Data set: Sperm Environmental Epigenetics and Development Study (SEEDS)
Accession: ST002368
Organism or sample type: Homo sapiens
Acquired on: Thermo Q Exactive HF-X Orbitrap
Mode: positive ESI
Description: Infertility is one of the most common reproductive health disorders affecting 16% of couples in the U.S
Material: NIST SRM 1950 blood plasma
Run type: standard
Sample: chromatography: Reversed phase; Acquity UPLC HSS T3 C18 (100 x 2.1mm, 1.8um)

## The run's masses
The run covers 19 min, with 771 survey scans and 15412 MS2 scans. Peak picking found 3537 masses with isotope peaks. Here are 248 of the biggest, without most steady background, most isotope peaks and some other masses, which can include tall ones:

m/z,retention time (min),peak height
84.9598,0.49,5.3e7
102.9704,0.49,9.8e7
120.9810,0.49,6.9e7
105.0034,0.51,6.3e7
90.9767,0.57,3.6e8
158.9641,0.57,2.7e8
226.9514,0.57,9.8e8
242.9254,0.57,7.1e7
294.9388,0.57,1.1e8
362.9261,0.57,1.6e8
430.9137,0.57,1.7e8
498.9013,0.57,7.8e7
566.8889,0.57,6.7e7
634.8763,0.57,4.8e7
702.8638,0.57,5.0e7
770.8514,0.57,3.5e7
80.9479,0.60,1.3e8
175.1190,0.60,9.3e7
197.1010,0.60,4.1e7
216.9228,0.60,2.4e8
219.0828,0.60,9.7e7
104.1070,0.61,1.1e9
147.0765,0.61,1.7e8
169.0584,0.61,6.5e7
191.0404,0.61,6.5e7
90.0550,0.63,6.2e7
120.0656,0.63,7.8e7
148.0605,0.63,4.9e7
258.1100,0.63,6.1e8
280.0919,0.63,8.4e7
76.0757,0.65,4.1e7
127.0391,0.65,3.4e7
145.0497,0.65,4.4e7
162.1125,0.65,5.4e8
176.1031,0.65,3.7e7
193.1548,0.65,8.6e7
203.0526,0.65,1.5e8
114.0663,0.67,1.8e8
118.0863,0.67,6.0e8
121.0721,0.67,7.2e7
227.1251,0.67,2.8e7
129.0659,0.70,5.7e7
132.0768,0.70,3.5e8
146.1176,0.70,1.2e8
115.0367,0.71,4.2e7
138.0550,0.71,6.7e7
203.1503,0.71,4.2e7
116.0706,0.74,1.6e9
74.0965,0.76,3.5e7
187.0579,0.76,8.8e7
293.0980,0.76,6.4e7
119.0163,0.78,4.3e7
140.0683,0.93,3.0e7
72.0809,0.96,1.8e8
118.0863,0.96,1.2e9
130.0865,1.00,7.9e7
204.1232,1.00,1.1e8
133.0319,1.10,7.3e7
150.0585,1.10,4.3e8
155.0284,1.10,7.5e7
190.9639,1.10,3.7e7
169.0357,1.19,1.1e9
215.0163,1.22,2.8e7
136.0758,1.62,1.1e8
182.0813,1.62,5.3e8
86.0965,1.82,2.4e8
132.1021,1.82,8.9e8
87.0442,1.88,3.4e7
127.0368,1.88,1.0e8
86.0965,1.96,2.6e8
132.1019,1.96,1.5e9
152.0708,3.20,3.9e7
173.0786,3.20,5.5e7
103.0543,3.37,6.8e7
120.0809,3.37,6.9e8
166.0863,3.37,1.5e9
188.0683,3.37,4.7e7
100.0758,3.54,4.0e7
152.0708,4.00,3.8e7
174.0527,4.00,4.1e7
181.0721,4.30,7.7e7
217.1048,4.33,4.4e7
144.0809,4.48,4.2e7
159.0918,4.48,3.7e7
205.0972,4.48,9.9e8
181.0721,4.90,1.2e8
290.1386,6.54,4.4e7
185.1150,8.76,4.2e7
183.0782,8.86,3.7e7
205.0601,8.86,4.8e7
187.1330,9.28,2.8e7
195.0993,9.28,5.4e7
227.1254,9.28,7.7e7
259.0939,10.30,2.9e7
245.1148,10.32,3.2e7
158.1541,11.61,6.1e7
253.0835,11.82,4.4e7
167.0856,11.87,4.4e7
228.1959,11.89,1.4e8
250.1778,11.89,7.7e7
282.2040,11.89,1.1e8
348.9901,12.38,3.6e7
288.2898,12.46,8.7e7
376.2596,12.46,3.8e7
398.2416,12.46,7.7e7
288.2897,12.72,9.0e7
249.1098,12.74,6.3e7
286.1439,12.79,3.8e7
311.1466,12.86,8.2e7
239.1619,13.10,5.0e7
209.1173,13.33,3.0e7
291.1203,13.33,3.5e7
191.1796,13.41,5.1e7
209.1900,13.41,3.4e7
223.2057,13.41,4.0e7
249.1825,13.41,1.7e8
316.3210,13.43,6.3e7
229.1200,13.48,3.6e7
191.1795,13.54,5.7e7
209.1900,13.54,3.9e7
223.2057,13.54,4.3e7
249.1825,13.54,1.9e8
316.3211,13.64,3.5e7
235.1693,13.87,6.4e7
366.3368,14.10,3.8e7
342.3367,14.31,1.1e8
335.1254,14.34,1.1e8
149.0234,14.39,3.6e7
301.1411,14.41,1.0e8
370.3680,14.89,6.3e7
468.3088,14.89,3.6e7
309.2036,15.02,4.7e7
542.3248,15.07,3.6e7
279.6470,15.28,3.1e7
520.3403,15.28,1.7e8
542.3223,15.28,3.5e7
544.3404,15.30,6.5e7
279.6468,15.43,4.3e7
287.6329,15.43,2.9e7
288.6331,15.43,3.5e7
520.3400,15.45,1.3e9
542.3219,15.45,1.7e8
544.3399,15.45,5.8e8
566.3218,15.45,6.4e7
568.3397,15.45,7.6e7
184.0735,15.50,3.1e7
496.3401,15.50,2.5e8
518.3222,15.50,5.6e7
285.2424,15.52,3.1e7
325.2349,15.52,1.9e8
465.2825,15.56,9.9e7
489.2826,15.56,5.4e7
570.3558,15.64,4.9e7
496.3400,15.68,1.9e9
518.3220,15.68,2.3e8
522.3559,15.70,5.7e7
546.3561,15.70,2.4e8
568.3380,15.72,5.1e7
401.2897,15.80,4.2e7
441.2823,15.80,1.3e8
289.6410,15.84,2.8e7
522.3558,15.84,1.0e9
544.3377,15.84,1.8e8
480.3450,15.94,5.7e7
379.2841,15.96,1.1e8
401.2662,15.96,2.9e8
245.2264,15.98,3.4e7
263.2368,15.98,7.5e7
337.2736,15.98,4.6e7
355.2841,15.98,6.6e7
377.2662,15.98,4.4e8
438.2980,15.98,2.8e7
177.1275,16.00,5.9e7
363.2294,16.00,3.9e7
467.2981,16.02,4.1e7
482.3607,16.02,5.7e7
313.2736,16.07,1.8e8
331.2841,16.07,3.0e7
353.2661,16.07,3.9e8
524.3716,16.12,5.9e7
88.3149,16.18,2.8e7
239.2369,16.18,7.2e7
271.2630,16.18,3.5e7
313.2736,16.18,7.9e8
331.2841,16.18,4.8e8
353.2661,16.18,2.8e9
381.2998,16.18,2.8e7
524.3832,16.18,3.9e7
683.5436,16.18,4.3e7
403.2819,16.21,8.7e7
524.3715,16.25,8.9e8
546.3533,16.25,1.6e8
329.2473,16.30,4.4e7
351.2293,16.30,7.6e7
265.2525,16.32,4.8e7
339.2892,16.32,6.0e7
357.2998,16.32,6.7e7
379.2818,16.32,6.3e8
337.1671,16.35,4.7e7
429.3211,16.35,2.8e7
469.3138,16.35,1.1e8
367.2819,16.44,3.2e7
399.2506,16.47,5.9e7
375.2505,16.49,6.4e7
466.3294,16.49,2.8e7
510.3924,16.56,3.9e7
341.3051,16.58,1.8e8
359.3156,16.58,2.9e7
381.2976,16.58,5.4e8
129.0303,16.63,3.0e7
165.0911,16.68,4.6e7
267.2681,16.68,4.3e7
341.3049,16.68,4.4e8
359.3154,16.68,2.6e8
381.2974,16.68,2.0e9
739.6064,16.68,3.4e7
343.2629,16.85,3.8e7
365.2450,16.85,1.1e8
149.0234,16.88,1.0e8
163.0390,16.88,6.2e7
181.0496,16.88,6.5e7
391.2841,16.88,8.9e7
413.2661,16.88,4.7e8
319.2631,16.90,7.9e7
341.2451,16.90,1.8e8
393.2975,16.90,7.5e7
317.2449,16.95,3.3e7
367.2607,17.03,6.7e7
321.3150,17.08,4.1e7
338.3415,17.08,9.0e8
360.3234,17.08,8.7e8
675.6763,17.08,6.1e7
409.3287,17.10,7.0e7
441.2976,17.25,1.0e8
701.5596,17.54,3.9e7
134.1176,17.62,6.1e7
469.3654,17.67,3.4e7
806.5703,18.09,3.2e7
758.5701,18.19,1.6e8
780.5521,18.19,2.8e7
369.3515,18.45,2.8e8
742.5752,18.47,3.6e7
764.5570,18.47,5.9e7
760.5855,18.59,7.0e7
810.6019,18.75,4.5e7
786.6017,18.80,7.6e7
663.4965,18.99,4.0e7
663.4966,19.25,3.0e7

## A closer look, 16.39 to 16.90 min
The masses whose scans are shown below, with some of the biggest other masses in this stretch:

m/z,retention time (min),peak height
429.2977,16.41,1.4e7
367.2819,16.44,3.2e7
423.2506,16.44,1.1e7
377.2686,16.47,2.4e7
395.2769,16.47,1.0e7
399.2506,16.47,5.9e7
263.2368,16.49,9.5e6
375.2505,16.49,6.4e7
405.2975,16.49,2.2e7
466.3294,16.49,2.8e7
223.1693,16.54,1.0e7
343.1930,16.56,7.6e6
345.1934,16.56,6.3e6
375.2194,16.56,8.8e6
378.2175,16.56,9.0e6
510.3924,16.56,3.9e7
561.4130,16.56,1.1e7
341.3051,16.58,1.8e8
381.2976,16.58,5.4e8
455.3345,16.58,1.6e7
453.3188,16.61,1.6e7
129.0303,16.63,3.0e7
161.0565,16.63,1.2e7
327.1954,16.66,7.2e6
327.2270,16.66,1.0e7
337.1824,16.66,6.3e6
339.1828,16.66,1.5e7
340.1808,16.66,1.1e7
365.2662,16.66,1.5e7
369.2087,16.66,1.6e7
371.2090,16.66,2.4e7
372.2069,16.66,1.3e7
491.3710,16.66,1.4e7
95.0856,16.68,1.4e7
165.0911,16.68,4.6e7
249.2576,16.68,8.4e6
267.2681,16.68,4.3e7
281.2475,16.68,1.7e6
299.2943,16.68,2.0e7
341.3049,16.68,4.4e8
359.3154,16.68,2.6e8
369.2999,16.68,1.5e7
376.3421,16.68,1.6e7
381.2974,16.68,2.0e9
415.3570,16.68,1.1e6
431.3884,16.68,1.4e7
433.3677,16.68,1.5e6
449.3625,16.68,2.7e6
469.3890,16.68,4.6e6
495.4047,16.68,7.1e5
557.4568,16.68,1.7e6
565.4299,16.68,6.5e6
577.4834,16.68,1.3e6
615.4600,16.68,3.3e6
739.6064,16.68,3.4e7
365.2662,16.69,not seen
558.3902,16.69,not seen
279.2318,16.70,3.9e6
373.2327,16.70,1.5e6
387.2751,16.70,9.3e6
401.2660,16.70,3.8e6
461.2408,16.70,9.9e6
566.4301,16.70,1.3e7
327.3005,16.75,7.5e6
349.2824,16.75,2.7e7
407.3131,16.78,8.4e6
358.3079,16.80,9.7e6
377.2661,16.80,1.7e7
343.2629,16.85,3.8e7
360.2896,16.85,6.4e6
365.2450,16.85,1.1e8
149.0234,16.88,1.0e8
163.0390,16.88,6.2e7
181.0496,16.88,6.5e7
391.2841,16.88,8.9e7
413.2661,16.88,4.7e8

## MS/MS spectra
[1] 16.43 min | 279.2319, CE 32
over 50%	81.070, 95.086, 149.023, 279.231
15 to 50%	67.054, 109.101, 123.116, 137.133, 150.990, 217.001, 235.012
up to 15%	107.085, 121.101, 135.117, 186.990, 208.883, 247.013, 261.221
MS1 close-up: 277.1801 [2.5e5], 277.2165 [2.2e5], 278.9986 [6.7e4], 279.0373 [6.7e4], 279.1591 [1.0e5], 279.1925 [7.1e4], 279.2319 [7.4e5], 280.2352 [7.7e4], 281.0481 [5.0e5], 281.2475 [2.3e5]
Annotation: Ion formula C18H31O2+; adduct and structure open. Class: Fatty Acyls.
Peak formulas, by exact mass:
67.054 = C5H7+
81.070 = C6H9+
95.086 = C7H11+
107.085 = C8H11+
109.101 = C8H13+
121.101 = C9H13+
123.116 = C9H15+
135.117 = C10H15+
137.133 = C10H17+
261.221 = C18H29O+ (H2O lost)
279.231 = C18H31O2+ (precursor)

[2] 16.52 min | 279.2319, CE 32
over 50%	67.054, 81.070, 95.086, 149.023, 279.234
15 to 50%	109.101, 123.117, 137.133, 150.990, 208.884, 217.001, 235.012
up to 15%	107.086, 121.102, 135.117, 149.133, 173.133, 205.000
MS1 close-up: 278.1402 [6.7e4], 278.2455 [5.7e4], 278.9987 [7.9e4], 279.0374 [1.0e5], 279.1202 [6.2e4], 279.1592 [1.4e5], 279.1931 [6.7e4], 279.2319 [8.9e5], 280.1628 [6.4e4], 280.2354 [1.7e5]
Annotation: Low-mass fragments fit 149.133 C11H17+, 137.133 C10H17+, 135.117 C10H15+, 123.117 C9H15+, 121.102 C9H13+, 109.101 C8H13+, 107.086 C8H11+, 95.086 C7H11+, 81.070 C6H9+, 67.054 C5H7+.

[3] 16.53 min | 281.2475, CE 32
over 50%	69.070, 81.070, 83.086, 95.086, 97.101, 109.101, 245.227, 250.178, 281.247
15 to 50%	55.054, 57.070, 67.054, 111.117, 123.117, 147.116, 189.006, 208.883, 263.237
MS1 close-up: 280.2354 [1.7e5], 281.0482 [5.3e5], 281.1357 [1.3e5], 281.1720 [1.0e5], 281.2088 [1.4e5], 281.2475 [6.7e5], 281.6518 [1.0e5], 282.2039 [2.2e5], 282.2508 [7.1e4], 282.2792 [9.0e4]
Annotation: Ion formula C18H33O2+; adduct and structure open. Class: Fatty Acyls.
Peak formulas, by exact mass:
55.054 = C4H7+
57.070 = C4H9+
67.054 = C5H7+
69.070 = C5H9+
81.070 = C6H9+
83.086 = C6H11+
95.086 = C7H11+
97.101 = C7H13+
109.101 = C8H13+
111.117 = C8H15+
123.117 = C9H15+
245.227 = C18H29+ (2 H2O lost)
263.237 = C18H31O+ (H2O lost)
281.247 = C18H33O2+ (precursor)

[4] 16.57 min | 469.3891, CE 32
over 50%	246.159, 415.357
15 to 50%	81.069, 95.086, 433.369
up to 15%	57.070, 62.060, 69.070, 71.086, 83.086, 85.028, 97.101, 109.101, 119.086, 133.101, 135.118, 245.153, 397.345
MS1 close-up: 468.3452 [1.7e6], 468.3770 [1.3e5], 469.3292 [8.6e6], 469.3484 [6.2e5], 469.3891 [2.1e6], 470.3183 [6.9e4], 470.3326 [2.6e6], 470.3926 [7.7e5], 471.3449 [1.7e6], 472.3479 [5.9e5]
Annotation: Losses from the precursor: 2 H2O to 433.369, 3 H2O to 415.357. Low-mass fragments fit 135.118 C10H15+, 133.101 C10H13+, 119.086 C9H11+, 109.101 C8H13+, 97.101 C7H13+, 95.086 C7H11+, 83.086 C6H11+, 81.069 C6H9+, 71.086 C5H11+, 69.070 C5H9+, 62.060 C2H8NO+, 57.070 C4H9+. The spectrum may be mixed.

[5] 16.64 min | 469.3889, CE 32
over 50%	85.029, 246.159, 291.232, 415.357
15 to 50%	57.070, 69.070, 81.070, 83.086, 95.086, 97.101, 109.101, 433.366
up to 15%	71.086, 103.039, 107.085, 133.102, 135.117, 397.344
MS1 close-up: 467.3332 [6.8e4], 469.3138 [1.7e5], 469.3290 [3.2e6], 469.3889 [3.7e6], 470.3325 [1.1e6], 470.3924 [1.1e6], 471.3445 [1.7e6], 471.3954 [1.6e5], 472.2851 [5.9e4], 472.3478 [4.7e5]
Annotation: Losses from the precursor: 3 H2O to 415.357. Low-mass fragments fit 135.117 C10H15+, 133.102 C10H13+, 109.101 C8H13+, 107.085 C8H11+, 103.039 C4H7O3+, 95.086 C7H11+, 85.029 C4H5O2+, 83.086 C6H11+, 81.070 C6H9+, 71.086 C5H11+, 69.070 C5H9+, 57.070 C4H9+.

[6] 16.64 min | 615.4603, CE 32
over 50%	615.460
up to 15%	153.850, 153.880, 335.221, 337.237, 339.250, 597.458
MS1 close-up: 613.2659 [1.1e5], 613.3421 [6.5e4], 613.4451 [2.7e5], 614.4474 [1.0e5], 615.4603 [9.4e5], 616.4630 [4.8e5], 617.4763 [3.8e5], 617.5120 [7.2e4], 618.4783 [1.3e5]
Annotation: Ion C36H64NaO6+, likely [M+Na]+ of C36H64O6; structure open. A better scan would help confirm this.
Peak formulas, by exact mass:
335.221 = C20H31O4+
337.237 = C20H33O4+
339.250 = C18H36NaO4+
615.460 = C36H64NaO6+ (precursor)

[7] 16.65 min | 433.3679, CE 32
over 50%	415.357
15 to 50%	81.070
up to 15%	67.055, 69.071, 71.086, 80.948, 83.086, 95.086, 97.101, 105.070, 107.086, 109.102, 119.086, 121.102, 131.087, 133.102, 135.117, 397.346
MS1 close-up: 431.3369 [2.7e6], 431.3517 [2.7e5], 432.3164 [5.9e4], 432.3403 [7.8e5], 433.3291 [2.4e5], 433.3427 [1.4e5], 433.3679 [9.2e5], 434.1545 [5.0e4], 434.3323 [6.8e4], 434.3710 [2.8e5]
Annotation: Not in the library, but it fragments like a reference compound (C=C(C)C1CCC2(C)C(CCC3C4(C)CCC(C)(C)C(O)C4CCC32C)C1(C)CCC(=O)O) offset by -26.0157 = -C2H2. Likely C28H48O3, observed as [M+H]+. Reads as C2H2 fewer. The formula is firmer than the structure.
Peak formulas, by exact mass:
67.055 = C5H7+
69.071 = C5H9+
81.070 = C6H9+
83.086 = C6H11+
95.086 = C7H11+
97.101 = C7H13+
105.070 = C8H9+
107.086 = C8H11+
109.102 = C8H13+
119.086 = C9H11+
121.102 = C9H13+
135.117 = C10H15+
397.346 = C28H45O+ (2 H2O lost)
415.357 = C28H47O2+ (H2O lost)

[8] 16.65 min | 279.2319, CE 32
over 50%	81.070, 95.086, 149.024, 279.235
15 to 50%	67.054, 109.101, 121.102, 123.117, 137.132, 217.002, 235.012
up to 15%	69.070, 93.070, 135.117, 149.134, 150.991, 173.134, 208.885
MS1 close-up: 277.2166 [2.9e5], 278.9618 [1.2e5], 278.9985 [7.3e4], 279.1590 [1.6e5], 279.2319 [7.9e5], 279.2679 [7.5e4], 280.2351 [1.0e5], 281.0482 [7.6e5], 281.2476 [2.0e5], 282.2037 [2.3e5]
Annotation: Low-mass fragments fit 137.132 C10H17+, 135.117 C10H15+, 123.117 C9H15+, 109.101 C8H13+, 95.086 C7H11+, 93.070 C7H9+, 81.070 C6H9+, 69.070 C5H9+, 67.054 C5H7+.

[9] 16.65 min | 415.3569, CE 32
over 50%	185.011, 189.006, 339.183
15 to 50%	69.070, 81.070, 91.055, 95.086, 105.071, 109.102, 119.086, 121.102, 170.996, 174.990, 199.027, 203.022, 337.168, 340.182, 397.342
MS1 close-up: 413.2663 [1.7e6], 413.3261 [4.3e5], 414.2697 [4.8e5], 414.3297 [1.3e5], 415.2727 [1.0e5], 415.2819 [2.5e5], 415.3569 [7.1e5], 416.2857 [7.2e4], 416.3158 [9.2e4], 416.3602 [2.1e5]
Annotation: Elutes with scan 7, whose fragments include this mass, so it may be a piece formed before the scan. Going by this scan only: Ion formula C28H47O2+; adduct and structure open. A better scan would help confirm this.

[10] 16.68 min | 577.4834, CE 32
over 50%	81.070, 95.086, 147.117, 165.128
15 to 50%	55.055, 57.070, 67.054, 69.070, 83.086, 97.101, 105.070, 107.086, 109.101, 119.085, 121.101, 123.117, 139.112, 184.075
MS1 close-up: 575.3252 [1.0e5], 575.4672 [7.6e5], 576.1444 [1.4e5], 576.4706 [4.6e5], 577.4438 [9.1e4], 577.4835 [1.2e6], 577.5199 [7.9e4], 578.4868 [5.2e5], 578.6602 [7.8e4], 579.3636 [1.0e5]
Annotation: Ion formula C36H65O5+; adduct and structure open. A better scan would help confirm this.
Peak formulas, by exact mass:
55.055 = C4H7+
57.070 = C4H9+
67.054 = C5H7+
69.070 = C5H9+
81.070 = C6H9+
83.086 = C6H11+
95.086 = C7H11+
97.101 = C7H13+
105.070 = C8H9+
107.086 = C8H11+
109.101 = C8H13+
119.085 = C9H11+
121.101 = C9H13+
123.117 = C9H15+
139.112 = C9H15O+
147.117 = C11H15+
165.128 = C11H17O+

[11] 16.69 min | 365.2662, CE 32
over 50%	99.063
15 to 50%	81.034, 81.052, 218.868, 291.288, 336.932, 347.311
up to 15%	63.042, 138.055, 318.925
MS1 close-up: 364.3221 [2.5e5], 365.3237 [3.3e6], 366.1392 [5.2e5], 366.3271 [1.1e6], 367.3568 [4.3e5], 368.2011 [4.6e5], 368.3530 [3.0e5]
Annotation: Low-mass fragments fit 138.055 C7H8NO2+, 81.034 C5H5O+.

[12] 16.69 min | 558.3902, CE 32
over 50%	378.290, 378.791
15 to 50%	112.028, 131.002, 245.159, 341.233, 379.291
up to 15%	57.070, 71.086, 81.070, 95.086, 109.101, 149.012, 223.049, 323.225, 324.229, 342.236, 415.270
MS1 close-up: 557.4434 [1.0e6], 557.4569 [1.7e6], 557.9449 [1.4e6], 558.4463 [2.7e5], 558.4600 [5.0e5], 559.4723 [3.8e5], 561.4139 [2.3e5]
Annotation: Ion formula C28H58NNaO6P+; adduct and structure open. Another ion of the same compound would help confirm this.

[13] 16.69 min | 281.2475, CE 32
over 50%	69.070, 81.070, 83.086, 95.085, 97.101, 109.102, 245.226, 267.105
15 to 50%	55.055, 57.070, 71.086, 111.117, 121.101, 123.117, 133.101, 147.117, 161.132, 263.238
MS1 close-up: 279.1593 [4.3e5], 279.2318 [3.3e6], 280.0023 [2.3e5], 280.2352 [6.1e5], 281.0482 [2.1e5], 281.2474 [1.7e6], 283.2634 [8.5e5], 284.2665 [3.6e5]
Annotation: Ion formula C18H33O2+; adduct and structure open. Class: Fatty Acyls.
Peak formulas, by exact mass:
55.055 = C4H7+
57.070 = C4H9+
69.070 = C5H9+
71.086 = C5H11+
81.070 = C6H9+
83.086 = C6H11+
95.085 = C7H11+
97.101 = C7H13+
109.102 = C8H13+
111.117 = C8H15+
121.101 = C9H13+
123.117 = C9H15+
133.101 = C10H13+
147.117 = C11H15+
245.226 = C18H29+ (2 H2O lost)
263.238 = C18H31O+ (H2O lost)

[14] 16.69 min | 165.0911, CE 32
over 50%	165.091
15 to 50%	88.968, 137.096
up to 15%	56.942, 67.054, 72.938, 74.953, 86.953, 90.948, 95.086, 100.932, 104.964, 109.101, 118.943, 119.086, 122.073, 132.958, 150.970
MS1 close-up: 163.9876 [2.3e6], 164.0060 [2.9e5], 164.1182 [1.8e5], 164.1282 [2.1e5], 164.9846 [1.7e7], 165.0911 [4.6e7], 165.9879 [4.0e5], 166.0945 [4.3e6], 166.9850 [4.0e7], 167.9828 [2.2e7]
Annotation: Reads as inorganic or metal-containing ion.

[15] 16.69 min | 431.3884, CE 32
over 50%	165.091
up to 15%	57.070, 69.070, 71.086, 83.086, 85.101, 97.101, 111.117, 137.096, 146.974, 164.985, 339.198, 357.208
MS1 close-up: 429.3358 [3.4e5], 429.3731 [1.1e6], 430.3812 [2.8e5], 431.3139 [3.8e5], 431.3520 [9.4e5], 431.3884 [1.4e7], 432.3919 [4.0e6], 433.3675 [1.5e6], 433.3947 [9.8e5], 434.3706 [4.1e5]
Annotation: [M+H]+ of C29H50O2; a weak lead is alpha-Tocopherol, Cc1c(C)c2c(c(C)c1O)CCC(C)(CCCC(C)CCCC(C)CCCC(C)C)O2 or something close to it. Class: Prenol lipids.
Peak formulas, by exact mass:
57.070 = C4H9+
69.070 = C5H9+
83.086 = C6H11+
97.101 = C7H13+
111.117 = C8H15+
165.091 = C10H13O2+

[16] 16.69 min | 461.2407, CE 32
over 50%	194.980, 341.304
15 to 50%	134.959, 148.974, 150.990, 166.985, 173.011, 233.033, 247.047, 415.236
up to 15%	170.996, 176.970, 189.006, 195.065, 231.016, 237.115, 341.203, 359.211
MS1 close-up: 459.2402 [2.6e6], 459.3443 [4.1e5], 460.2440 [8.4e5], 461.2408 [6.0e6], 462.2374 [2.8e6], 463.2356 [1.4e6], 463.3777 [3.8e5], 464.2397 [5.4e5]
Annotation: Losses from the precursor: CH2O2 to 415.236.

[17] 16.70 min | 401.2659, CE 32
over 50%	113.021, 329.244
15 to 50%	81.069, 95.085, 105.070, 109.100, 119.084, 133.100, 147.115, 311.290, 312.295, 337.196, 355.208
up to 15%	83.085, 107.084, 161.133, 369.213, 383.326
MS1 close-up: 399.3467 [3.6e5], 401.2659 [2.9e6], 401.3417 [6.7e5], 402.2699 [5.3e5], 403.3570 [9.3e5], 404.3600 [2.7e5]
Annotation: Low-mass fragments fit 161.133 C12H17+, 105.070 C8H9+.

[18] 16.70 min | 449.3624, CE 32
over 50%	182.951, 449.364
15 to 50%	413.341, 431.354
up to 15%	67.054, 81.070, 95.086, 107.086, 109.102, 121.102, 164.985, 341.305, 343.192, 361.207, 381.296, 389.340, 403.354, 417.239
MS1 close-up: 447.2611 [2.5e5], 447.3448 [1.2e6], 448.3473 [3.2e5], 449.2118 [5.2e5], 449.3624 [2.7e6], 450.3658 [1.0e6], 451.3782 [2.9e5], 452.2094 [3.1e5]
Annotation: Ion formula C28H49O4+; adduct and structure open. A better scan would help confirm this.

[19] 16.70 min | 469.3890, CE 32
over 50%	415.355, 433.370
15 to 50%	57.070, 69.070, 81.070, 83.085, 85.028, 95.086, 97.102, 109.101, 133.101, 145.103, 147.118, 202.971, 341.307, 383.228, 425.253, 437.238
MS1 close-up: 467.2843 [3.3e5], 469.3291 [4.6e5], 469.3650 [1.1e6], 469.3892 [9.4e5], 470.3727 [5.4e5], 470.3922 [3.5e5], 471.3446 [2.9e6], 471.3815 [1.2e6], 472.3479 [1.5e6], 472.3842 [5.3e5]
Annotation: Low-mass fragments fit 109.101 C8H13+, 97.102 C7H13+, 95.086 C7H11+, 85.028 C4H5O2+, 83.085 C6H11+, 81.070 C6H9+, 69.070 C5H9+, 57.070 C4H9+. The spectrum may be mixed.

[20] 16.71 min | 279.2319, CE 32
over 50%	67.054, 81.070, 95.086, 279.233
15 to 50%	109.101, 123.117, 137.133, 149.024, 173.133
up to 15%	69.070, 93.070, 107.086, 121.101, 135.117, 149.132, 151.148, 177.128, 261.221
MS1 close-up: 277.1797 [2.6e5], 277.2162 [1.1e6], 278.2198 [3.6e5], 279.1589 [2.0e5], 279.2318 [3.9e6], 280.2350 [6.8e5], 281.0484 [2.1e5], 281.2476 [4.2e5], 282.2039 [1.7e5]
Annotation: Ion formula C18H31O2+; adduct and structure open. Class: Fatty Acyls.
Peak formulas, by exact mass:
67.054 = C5H7+
69.070 = C5H9+
81.070 = C6H9+
93.070 = C7H9+
95.086 = C7H11+
107.086 = C8H11+
109.101 = C8H13+
121.101 = C9H13+
123.117 = C9H15+
135.117 = C10H15+
137.133 = C10H17+
149.132 = C11H17+
151.148 = C11H19+
177.128 = C12H17O+
261.221 = C18H29O+ (H2O lost)
279.233 = C18H31O2+ (precursor)

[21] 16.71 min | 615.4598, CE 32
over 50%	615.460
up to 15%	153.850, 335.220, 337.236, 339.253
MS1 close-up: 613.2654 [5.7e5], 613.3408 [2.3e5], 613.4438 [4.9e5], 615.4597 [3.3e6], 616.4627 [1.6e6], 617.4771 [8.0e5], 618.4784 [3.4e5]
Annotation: Ion C36H64NaO6+, likely [M+Na]+ of C36H64O6; structure open.
Peak formulas, by exact mass:
335.220 = C18H32NaO4+
337.236 = C18H34NaO4+
339.253 = C20H35O4+
615.460 = C36H64NaO6+ (precursor)

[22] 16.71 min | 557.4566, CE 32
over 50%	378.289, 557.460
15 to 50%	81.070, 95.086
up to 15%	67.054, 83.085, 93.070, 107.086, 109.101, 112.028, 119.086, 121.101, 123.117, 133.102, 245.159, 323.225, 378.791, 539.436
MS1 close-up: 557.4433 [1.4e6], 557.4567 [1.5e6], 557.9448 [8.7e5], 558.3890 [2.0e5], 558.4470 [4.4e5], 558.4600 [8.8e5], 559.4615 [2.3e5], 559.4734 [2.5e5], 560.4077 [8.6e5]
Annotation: Best ion formula, uncertain: C36H61O4+. Another ion of the same compound would help confirm this. The spectrum may be mixed.
Peak formulas, by exact mass:
67.054 = C5H7+
81.070 = C6H9+
83.085 = C6H11+
93.070 = C7H9+
95.086 = C7H11+
107.086 = C8H11+
109.101 = C8H13+
119.086 = C9H11+
121.101 = C9H13+
123.117 = C9H15+
133.102 = C10H13+
557.460 = C36H61O4+ (precursor)

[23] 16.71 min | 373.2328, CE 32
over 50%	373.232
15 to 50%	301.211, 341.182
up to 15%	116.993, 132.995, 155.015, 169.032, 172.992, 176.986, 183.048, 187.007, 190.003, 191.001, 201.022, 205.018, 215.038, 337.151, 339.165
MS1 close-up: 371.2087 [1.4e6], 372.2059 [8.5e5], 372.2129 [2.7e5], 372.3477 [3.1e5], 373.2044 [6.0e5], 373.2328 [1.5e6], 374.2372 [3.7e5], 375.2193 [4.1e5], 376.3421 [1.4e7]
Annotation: Probably not a sample metabolite as such: calcium adduct ion, CaC18H39NO2S+.

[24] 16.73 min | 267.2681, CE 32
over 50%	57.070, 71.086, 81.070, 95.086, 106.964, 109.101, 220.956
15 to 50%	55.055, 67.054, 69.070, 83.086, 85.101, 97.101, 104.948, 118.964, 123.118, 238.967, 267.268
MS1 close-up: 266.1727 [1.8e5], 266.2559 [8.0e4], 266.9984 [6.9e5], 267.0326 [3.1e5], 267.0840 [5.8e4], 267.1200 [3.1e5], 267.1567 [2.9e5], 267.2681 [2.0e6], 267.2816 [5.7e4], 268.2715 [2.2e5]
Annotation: Ion formula C18H35O+; adduct and structure open. Class: Fatty Acyls.
Peak formulas, by exact mass:
55.055 = C4H7+
57.070 = C4H9+
67.054 = C5H7+
69.070 = C5H9+
71.086 = C5H11+
81.070 = C6H9+
83.086 = C6H11+
85.101 = C6H13+
95.086 = C7H11+
97.101 = C7H13+
109.101 = C8H13+
123.118 = C9H15+
267.268 = C18H35O+ (precursor)

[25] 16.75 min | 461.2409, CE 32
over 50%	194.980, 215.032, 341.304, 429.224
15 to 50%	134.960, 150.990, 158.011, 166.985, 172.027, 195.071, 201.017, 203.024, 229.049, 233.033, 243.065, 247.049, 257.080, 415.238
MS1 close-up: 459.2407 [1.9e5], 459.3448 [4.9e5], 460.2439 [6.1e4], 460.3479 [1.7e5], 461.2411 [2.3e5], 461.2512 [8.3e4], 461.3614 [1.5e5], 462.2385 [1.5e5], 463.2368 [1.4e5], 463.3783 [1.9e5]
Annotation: No annotation. The spectrum may be mixed.

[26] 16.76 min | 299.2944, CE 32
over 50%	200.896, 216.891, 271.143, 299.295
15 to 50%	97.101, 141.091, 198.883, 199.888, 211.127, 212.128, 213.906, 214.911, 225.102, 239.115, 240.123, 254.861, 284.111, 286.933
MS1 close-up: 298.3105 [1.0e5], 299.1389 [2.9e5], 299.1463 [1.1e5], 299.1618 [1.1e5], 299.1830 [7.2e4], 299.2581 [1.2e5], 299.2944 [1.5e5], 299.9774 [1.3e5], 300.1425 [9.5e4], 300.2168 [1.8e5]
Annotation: Ion C19H39O2+, likely [M+H]+ of C19H38O2; structure open. The spectrum may be mixed.

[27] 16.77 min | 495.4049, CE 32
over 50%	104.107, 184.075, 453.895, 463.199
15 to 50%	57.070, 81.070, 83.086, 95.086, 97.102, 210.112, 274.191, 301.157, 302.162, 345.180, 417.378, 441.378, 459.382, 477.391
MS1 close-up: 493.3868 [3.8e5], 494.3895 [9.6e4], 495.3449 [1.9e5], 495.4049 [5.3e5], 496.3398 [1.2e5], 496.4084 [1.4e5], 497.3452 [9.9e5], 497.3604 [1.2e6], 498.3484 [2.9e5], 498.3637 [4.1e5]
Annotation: Low-mass fragments fit 104.107 C5H14NO+, 97.102 C7H13+, 95.086 C7H11+, 83.086 C6H11+, 81.070 C6H9+, 57.070 C4H9+. Possible markers: 104.107 (choline).

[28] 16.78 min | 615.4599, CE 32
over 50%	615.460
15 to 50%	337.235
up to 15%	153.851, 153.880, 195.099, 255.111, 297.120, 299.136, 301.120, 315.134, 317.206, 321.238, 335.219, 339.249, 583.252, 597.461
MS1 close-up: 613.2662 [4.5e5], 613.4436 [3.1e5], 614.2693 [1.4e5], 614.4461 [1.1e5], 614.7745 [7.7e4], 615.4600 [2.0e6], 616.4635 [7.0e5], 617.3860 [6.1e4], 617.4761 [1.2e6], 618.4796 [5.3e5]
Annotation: Ion C36H64NaO6+, likely [M+Na]+ of C36H64O6; structure open. A better scan would help confirm this.
Peak formulas, by exact mass:
195.099 = C9H16NaO3+
335.219 = C18H32NaO4+
337.235 = C18H34NaO4+
615.460 = C36H64NaO6+ (precursor)

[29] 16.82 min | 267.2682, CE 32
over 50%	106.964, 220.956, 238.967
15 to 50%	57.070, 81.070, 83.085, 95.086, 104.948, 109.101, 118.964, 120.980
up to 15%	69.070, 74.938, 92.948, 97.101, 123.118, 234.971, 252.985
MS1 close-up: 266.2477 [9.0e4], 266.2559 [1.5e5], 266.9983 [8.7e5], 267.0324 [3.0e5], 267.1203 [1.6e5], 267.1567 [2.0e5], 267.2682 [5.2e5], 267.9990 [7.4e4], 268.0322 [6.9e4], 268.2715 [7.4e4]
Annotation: Best ion formula, uncertain: C18H35O+. Some main peaks are unassigned, so the spectrum may be mixed. The spectrum may be mixed.

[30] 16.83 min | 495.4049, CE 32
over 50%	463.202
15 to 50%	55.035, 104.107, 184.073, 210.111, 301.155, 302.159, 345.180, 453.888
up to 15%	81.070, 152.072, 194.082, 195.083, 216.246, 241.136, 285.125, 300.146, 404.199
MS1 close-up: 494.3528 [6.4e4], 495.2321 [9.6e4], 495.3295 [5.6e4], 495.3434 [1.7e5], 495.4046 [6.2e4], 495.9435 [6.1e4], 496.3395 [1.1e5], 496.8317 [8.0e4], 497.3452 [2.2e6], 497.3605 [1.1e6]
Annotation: Low-mass fragments fit 104.107 C5H14NO+, 81.070 C6H9+. Possible markers: 104.107 (choline). The spectrum may be mixed.

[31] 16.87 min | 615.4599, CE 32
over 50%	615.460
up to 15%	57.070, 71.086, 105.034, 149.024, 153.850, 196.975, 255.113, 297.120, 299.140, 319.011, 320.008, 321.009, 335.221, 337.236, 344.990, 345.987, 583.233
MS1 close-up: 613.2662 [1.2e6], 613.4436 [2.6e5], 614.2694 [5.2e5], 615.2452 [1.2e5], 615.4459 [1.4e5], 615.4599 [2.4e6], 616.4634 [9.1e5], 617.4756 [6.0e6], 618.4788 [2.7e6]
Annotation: Best ion formula, uncertain: C36H64NaO6+.
Peak formulas, by exact mass:
57.070 = C4H9+
71.086 = C5H11+
105.034 = C7H5O+
149.024 = C8H5O3+
335.221 = C20H31O4+
337.236 = C18H34NaO4+
615.460 = C36H64NaO6+ (precursor)

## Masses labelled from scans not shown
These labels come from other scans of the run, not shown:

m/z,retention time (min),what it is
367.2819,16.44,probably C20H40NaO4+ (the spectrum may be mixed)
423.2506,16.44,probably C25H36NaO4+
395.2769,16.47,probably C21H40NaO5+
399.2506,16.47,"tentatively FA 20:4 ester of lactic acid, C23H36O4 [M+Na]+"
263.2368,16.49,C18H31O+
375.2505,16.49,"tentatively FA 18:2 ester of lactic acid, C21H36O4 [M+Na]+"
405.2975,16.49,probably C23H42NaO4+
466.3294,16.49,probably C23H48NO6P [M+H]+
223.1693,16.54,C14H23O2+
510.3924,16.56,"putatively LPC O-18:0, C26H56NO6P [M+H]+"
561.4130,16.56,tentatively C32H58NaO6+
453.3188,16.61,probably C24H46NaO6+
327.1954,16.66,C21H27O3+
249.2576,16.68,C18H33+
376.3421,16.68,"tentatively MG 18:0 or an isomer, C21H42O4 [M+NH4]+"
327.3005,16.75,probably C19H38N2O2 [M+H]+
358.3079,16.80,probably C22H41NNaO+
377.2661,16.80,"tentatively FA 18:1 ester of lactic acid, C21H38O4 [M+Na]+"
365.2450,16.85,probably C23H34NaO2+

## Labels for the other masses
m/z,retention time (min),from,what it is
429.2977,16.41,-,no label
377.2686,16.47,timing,probably [M+H]+ of the molecule that gives 399.2506 (tentatively FA 20:4 ester of lactic acid)
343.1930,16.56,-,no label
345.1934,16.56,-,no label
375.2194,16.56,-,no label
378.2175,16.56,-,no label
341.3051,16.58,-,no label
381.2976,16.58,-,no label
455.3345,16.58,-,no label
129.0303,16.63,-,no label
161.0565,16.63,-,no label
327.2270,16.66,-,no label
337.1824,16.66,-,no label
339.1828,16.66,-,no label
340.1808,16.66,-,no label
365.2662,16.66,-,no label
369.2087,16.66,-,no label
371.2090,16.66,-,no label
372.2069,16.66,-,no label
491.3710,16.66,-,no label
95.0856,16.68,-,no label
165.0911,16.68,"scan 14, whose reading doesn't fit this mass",no label
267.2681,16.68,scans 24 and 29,C18H35O+
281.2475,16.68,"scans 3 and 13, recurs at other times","C18H33O2+ (perhaps background, or a peak's tail)"
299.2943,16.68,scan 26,probably C19H38O2 [M+H]+ (the spectrum may be mixed)
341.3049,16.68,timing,probably [M+H-H2O]+ of the molecule that gives 376.3421 (tentatively MG 18:0 or an isomer)
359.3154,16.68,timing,probably [M+H]+ of the molecule that gives 376.3421 (tentatively MG 18:0 or an isomer)
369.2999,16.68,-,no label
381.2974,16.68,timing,probably [M+Na]+ of the molecule that gives 376.3421 (tentatively MG 18:0 or an isomer)
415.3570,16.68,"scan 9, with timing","C28H47O2+, probably an in-source fragment of the molecule that gives 433.3677 (C28H48O3)"
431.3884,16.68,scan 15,"tentatively alpha-Tocopherol or an isomer, C29H50O2 [M+H]+"
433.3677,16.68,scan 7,probably C28H48O3 [M+H]+
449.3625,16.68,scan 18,probably C28H49O4+
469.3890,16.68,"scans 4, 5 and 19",no label
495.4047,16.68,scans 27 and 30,no label
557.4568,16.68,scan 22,tentatively C36H61O4+ (the spectrum may be mixed)
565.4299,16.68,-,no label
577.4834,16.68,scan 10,probably C36H65O5+
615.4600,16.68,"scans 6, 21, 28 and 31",probably C36H64O6 [M+Na]+
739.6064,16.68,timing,probably [2M+Na]+ of the molecule that gives 376.3421 (tentatively MG 18:0 or an isomer)
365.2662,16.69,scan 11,no label
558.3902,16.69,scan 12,"probably C28H58NNaO6P+ (not in the survey scan, so doubtful)"
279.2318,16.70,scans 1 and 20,C18H31O2+
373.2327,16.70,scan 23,probably a calcium adduct ion
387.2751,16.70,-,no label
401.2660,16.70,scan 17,no label
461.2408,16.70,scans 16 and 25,no label
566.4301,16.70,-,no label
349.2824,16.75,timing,probably [M+Na]+ of the molecule that gives 327.3005 (C19H38N2O2)
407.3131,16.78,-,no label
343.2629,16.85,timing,probably [M+H]+ of the molecule that gives 365.2450 (C23H34O2)
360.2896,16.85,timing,probably [M+NH4]+ of the molecule that gives 365.2450 (C23H34O2)
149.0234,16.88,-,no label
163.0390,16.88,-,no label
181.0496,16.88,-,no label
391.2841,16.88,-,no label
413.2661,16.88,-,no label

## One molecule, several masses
- At 16.47 min, 2 masses probably come from one molecule, tentatively FA 20:4 ester of lactic acid (C23H36O4): 399.2506 [M+Na]+ and 377.2686 [M+H]+.
- At 16.68 min, 5 masses probably come from one molecule, tentatively MG 18:0 or an isomer (C21H42O4): 376.3421 [M+NH4]+, 359.3154 [M+H]+, 381.2974 [M+Na]+, 341.3049 [M+H-H2O]+ and 739.6064 [2M+Na]+.
- At 16.68 min, 2 masses probably come from one molecule, C28H48O3: 433.3677 [M+H]+ and 415.3570 fragment.
- At 16.75 min, 2 masses probably come from one molecule, C19H38N2O2: 327.3005 [M+H]+ and 349.2824 [M+Na]+.
- At 16.85 min, 3 masses probably come from one molecule, C23H34O2: 365.2450 [M+Na]+, 343.2629 [M+H]+ and 360.2896 [M+NH4]+.